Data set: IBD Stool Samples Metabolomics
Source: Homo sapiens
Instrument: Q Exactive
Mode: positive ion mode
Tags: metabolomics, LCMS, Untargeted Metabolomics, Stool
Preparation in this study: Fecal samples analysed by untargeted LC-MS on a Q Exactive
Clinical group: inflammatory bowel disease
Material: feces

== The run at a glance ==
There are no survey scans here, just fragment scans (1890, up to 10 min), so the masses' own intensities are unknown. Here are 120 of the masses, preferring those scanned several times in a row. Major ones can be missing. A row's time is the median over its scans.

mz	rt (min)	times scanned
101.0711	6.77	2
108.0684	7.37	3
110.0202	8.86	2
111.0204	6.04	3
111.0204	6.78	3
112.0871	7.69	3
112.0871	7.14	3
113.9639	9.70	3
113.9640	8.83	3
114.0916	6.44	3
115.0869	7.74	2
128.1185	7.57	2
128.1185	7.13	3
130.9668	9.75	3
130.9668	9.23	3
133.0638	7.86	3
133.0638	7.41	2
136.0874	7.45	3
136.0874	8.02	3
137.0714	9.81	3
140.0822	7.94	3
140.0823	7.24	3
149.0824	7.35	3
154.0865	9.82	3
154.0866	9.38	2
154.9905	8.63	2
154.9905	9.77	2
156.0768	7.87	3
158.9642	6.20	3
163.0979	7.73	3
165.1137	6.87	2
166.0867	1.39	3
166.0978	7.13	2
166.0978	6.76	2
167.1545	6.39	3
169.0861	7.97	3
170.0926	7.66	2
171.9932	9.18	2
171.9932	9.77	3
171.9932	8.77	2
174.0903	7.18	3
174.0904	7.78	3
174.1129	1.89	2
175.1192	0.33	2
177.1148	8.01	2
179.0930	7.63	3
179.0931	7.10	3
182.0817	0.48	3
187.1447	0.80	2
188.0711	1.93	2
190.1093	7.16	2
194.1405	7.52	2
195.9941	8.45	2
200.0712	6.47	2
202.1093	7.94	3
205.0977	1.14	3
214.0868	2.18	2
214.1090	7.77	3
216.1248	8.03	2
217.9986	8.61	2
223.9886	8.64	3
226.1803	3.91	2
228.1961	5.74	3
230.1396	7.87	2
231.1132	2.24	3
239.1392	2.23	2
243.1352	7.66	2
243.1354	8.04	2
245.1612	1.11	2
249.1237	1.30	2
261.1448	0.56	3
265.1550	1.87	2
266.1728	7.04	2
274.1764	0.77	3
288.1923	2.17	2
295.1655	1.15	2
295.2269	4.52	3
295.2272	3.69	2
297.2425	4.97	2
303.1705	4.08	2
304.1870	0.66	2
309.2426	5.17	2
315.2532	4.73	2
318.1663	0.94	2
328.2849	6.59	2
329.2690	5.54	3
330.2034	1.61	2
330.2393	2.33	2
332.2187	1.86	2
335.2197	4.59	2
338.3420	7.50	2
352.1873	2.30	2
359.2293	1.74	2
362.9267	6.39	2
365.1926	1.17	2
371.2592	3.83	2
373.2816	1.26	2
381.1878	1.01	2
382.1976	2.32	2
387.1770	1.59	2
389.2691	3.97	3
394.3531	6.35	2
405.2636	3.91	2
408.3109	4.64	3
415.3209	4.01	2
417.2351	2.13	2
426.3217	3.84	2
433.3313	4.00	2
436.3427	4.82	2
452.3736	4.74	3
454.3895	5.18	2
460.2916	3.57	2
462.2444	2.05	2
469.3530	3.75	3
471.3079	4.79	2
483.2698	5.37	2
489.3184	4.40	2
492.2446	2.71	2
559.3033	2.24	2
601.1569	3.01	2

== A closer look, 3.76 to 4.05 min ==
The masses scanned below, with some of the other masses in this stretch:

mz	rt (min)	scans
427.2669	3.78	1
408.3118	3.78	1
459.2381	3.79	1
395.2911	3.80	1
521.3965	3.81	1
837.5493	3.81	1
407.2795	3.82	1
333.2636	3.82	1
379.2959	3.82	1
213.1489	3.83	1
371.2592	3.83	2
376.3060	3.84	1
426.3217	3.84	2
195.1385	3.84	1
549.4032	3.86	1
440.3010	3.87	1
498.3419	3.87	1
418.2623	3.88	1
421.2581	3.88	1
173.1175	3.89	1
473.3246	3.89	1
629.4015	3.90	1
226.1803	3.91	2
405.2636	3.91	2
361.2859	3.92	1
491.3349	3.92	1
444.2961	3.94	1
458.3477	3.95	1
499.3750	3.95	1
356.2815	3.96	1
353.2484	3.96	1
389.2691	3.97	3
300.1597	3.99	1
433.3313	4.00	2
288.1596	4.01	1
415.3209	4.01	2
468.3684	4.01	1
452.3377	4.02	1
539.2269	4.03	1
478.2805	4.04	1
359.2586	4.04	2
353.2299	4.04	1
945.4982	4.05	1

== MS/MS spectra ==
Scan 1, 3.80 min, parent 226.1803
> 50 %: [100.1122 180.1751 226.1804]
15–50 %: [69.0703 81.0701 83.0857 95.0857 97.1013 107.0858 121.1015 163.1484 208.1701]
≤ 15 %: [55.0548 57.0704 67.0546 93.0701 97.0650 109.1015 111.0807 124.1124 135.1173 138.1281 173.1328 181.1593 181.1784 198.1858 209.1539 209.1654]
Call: Peaks explained: 180.1751 C12H22N+, 163.1484 C12H19+, 83.0857 C6H11+, 81.0701 C6H9+. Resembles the [M+H-H2O]+ spectrum of FA 13:1;O2 (m/z 227.1642); the precursor differs by +HN -O. Ion formula C13H24NO2+. The scaffold is a hypothesis.

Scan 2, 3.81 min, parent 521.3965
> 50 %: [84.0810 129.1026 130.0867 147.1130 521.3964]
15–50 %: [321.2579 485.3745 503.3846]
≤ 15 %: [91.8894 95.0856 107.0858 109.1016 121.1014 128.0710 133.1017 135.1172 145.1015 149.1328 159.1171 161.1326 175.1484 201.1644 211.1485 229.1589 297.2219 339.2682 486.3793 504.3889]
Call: Fragments: 503.3846 C30H51N2O4+, 485.3745 C30H49N2O3+, 147.1130 C6H15N2O2+, 130.0867 C6H12NO2+, 129.1026 C6H13N2O+, 84.0810 C5H10N+. C30H53N2O5+; most likely C30H52N2O5 as [M+H]+. No structure assigned. Confidence 0.97. Likely class: Steroids and steroid derivatives.

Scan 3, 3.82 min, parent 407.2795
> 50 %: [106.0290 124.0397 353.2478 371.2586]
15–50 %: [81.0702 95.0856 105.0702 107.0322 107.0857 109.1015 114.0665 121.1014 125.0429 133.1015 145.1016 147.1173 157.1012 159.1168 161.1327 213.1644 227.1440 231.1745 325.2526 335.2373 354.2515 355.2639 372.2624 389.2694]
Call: Mass differences fit H2O to 389.2694, 2 H2O to 371.2586, 3 H2O to 353.2478. Assigned ions: 371.2586 C24H35O3+, 353.2478 C24H33O2+, 335.2373 C24H31O+. Composition C24H39O5+; not identified further. Confidence 1.00. Likely class: Steroids and steroid derivatives.

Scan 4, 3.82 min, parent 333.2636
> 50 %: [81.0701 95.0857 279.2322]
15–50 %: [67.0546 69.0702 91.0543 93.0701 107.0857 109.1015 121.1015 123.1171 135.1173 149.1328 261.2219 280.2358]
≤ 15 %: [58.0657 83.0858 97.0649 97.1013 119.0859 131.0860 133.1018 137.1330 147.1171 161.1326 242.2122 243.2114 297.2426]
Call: Assigned product ions: 279.2322 C18H31O2+, 95.0857 C7H11+. C18H37O5+; most likely C18H36O5 as [M+H]+. No structure assigned. Confidence 0.96. Likely class: Fatty Acyls.
Chance of each structure for C18H36O5 [M+H]+: CCCCCC(O)C(O)CC(O)CCCCCCCCC(=O)O (in silico), p=5%; 9,10,13-trihydroxystearic acid, CCCCCC(O)CCC(O)C(O)CCCCCCCC(=O)O, p=4%; 9,12,13-trihydroxyoctadecanoic acid, CCCCCC(O)C(O)CCC(O)CCCCCCCC(=O)O (in silico), p=3%; none of these, p=88%

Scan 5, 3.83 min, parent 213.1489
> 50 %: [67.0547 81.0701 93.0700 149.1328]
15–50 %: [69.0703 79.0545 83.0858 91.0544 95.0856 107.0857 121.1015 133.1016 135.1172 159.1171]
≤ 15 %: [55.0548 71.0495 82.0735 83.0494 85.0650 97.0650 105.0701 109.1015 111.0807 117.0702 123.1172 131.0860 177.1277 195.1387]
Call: Composition C12H21O3+; not identified further. Confidence 1.00.

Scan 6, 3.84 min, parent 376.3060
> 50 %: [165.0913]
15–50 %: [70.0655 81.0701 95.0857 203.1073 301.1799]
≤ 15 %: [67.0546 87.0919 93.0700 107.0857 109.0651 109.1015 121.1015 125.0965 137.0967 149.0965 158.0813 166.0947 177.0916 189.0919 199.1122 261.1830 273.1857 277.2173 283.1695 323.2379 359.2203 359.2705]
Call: Peaks explained: 165.0913 C10H13O2+, 95.0857 C7H11+, 81.0701 C6H9+, 70.0655 C4H8N+. Ion formula probably C20H42NO5+. Confidence 0.71.

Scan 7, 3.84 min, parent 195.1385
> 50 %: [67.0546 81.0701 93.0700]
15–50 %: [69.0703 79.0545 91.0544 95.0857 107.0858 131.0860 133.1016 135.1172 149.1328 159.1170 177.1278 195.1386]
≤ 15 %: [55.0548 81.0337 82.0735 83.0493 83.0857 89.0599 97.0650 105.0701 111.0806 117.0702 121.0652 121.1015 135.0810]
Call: Fragment formulas: 93.0700 C7H9+, 81.0701 C6H9+, 67.0546 C5H7+. Composition C12H19O2+; not identified further. Confidence 1.00.

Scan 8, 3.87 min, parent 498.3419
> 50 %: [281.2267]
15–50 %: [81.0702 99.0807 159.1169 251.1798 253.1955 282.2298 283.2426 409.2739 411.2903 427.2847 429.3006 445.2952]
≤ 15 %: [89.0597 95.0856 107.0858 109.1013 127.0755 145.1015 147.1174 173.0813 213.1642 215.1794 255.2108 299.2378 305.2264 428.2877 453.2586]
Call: Small ions: 159.1169 C12H15+, 127.0755 C7H11O2+, 109.1013 C8H13+, 99.0807 C6H11O+, 81.0702 C6H9+. Ranked ion formulas (unconfirmed): C27H48NO7+, score 0.11. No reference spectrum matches.

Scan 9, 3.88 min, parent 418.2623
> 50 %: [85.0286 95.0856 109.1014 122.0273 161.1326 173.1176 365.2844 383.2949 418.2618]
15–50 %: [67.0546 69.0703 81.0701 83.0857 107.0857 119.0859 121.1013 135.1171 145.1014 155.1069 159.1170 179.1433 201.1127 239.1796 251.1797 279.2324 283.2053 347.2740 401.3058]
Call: C21H40NO5S+; most likely C21H39NO5S as [M+H]+. No structure assigned. This scan alone may not settle the call. Confidence 0.87.

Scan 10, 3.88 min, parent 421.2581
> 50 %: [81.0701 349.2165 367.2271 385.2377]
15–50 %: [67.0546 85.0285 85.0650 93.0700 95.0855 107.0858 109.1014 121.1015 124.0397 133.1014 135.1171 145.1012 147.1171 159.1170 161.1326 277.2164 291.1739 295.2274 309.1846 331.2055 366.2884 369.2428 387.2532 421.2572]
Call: Mass differences fit 2 H2O to 385.2377, 3 H2O to 367.2271. Fragments: 385.2377 C24H33O4+, 367.2271 C24H31O3+, 349.2165 C24H29O2+. Ion formula probably C24H37O6+. Confidence 0.55.

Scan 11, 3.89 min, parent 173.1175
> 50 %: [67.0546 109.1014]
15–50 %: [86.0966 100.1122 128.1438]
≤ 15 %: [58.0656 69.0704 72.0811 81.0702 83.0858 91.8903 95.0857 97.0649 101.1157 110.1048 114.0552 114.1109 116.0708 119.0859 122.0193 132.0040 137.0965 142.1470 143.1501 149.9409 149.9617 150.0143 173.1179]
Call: Mass differences fit 3 H2O to 119.0859, CH2O2 + H2O to 109.1014. Small ions: 109.1014 C8H13+, 100.1122 C6H14N+, 95.0857 C7H11+, 81.0702 C6H9+, 67.0546 C5H7+. No formula scored well. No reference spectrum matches.

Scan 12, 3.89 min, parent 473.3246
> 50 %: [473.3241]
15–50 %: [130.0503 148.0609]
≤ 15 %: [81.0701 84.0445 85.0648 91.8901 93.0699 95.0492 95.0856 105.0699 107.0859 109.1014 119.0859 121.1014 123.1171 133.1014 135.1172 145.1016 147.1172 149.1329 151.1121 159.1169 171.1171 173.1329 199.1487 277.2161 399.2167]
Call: Small ions: 148.0609 C5H10NO4+, 130.0503 C5H8NO3+, 121.1014 C9H13+, 95.0492 C6H7O+, 81.0701 C6H9+. No formula scored well. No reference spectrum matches.

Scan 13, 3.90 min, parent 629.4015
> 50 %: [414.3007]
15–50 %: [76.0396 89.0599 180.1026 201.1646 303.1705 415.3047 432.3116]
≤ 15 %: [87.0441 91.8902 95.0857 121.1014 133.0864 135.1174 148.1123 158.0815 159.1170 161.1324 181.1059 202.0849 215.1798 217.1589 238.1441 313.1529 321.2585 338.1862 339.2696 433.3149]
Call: Peaks explained: 432.3116 C26H42NO4+, 180.1026 C10H14NO2+, 76.0396 C2H6NO2+. C32H57N2O10+; most likely C32H53NO10 as [M+NH4]+. No structure assigned. Confidence 0.87. Likely class: Steroids and steroid derivatives.
Chance of each structure for C32H53NO10 [M+NH4]+: CC(CCC(=O)NCC(=O)O)C1CCC2C3C(O)CC4CC(OC5OC(CO)C(O)C(O)C5O)CCC4(C)C3CCC12C (in silico), p=8%; CC(CCC(=O)NCC(=O)O)C1CCC2C3CCC4CC(OC5OC(CO)C(O)C(O)C5O)CCC4(C)C3CC(O)C12C, p=3%; CC(CCC(=O)NCC(=O)O)C1CCC2C3C(OC4OC(CO)C(O)C(O)C4O)CC4CC(O)CCC4(C)C3CCC12C (in silico), p=3%; none of these, p=86%

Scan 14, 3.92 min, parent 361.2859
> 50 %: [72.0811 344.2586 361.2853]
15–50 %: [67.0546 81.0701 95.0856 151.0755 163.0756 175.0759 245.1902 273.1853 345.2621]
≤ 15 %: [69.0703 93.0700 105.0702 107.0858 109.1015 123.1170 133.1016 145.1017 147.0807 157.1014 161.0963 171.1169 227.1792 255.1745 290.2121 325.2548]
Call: Mass differences fit NH3 to 344.2586. Ion formula probably C22H37N2O2+. Confidence 0.52.

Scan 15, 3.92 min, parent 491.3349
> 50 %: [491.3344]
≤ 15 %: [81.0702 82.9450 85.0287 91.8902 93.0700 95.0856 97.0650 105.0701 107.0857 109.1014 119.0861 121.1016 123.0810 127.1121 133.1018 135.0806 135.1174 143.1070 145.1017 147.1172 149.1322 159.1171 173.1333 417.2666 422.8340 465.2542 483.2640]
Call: C27H48NaO6+; most likely C27H48O6 as [M+Na]+. No structure assigned. Confidence 0.88. Likely class: Steroids and steroid derivatives. This ion alone may not settle the call.

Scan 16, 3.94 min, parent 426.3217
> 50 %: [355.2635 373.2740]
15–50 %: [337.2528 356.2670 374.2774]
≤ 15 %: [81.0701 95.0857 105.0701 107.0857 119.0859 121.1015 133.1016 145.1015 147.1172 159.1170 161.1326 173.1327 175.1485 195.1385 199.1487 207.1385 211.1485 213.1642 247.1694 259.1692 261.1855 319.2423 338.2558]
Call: Assigned ions: 373.2740 C24H37O3+, 355.2635 C24H35O2+, 337.2528 C24H33O+, 161.1326 C12H17+, 159.1170 C12H15+, 147.1172 C11H15+. [M+NH4]+, C24H40O5, CC(CCC(=O)O)C1CCC2C3C(O)CC4CC(O)CCC4(C)C3CC(O)C12C, cholic acid [level 2]. Belongs to Steroids and steroid derivatives.

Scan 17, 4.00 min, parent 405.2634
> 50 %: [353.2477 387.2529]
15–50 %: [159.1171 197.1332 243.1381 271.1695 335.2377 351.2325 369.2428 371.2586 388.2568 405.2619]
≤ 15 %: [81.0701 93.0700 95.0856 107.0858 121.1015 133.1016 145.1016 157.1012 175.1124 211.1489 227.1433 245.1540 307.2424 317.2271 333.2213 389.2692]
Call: Fragments: 387.2529 C24H35O4+, 369.2428 C24H33O3+, 351.2325 C24H31O2+, 271.1695 C18H23O2+, 243.1381 C16H19O2+, 197.1332 C15H17+. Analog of 3-alpha-7-beta-12-keto (CC(CCC(=O)O)C1CCC2C3C(O)CC4CC(O)CCC4(C)C3CC(=O)C12C); mass difference -2.0157, -H2. Formula C24H36O5, [M+H]+. The formula is firmer than the structure.

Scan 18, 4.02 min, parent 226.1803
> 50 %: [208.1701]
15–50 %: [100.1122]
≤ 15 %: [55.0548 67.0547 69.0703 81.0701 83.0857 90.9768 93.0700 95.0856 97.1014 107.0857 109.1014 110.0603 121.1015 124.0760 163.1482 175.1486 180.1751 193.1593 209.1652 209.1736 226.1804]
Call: Fragment formulas: 208.1701 C13H22NO+, 180.1751 C12H22N+, 110.0603 C6H8NO+, 100.1122 C6H14N+, 95.0856 C7H11+, 81.0701 C6H9+. C13H24NO2+; most likely C13H23NO2 as [M+H]+. No structure assigned. Confidence 0.71.

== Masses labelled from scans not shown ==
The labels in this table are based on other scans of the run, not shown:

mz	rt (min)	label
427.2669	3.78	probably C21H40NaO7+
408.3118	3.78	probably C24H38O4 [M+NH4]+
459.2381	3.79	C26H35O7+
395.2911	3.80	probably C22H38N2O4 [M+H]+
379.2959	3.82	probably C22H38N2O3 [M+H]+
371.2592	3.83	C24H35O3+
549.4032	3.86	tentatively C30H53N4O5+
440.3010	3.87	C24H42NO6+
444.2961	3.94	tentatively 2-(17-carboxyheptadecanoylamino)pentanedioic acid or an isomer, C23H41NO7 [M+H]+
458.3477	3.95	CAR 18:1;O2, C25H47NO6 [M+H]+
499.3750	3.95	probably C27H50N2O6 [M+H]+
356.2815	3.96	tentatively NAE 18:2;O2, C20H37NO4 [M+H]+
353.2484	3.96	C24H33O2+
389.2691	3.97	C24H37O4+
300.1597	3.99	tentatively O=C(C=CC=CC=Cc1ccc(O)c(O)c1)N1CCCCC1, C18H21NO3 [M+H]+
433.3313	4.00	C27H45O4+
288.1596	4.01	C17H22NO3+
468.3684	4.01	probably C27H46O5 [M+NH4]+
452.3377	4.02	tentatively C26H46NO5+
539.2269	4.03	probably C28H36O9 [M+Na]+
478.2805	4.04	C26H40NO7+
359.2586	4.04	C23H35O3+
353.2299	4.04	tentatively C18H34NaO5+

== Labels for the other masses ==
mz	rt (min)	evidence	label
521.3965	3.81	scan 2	probably C30H52N2O5 [M+H]+
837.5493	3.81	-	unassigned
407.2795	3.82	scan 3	C24H39O5+
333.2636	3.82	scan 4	probably C18H36O5 [M+H]+
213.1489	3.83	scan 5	C12H21O3+
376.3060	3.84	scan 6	tentatively C20H42NO5+
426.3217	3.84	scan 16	putatively cholic acid, C24H40O5 [M+NH4]+
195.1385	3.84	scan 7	C12H19O2+
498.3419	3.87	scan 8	unassigned
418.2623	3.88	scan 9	probably C21H39NO5S [M+H]+
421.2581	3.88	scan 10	tentatively C24H37O6+
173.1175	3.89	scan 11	unassigned
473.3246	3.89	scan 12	unassigned
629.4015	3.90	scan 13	probably C32H53NO10 [M+NH4]+
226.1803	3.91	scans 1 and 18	probably C13H23NO2 [M+H]+
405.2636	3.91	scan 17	probably C24H36O5 [M+H]+
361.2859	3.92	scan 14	tentatively C22H37N2O2+
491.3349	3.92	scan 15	probably C27H48O6 [M+Na]+
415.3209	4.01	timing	probably [M+H-2H2O]+ of the molecule that gives 468.3684 (C27H46O5)
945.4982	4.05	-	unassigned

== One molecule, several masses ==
- At 4.01 min, 2 masses probably come from one molecule, C27H46O5: 468.3684 [M+NH4]+ and 415.3209 [M+H-2H2O]+.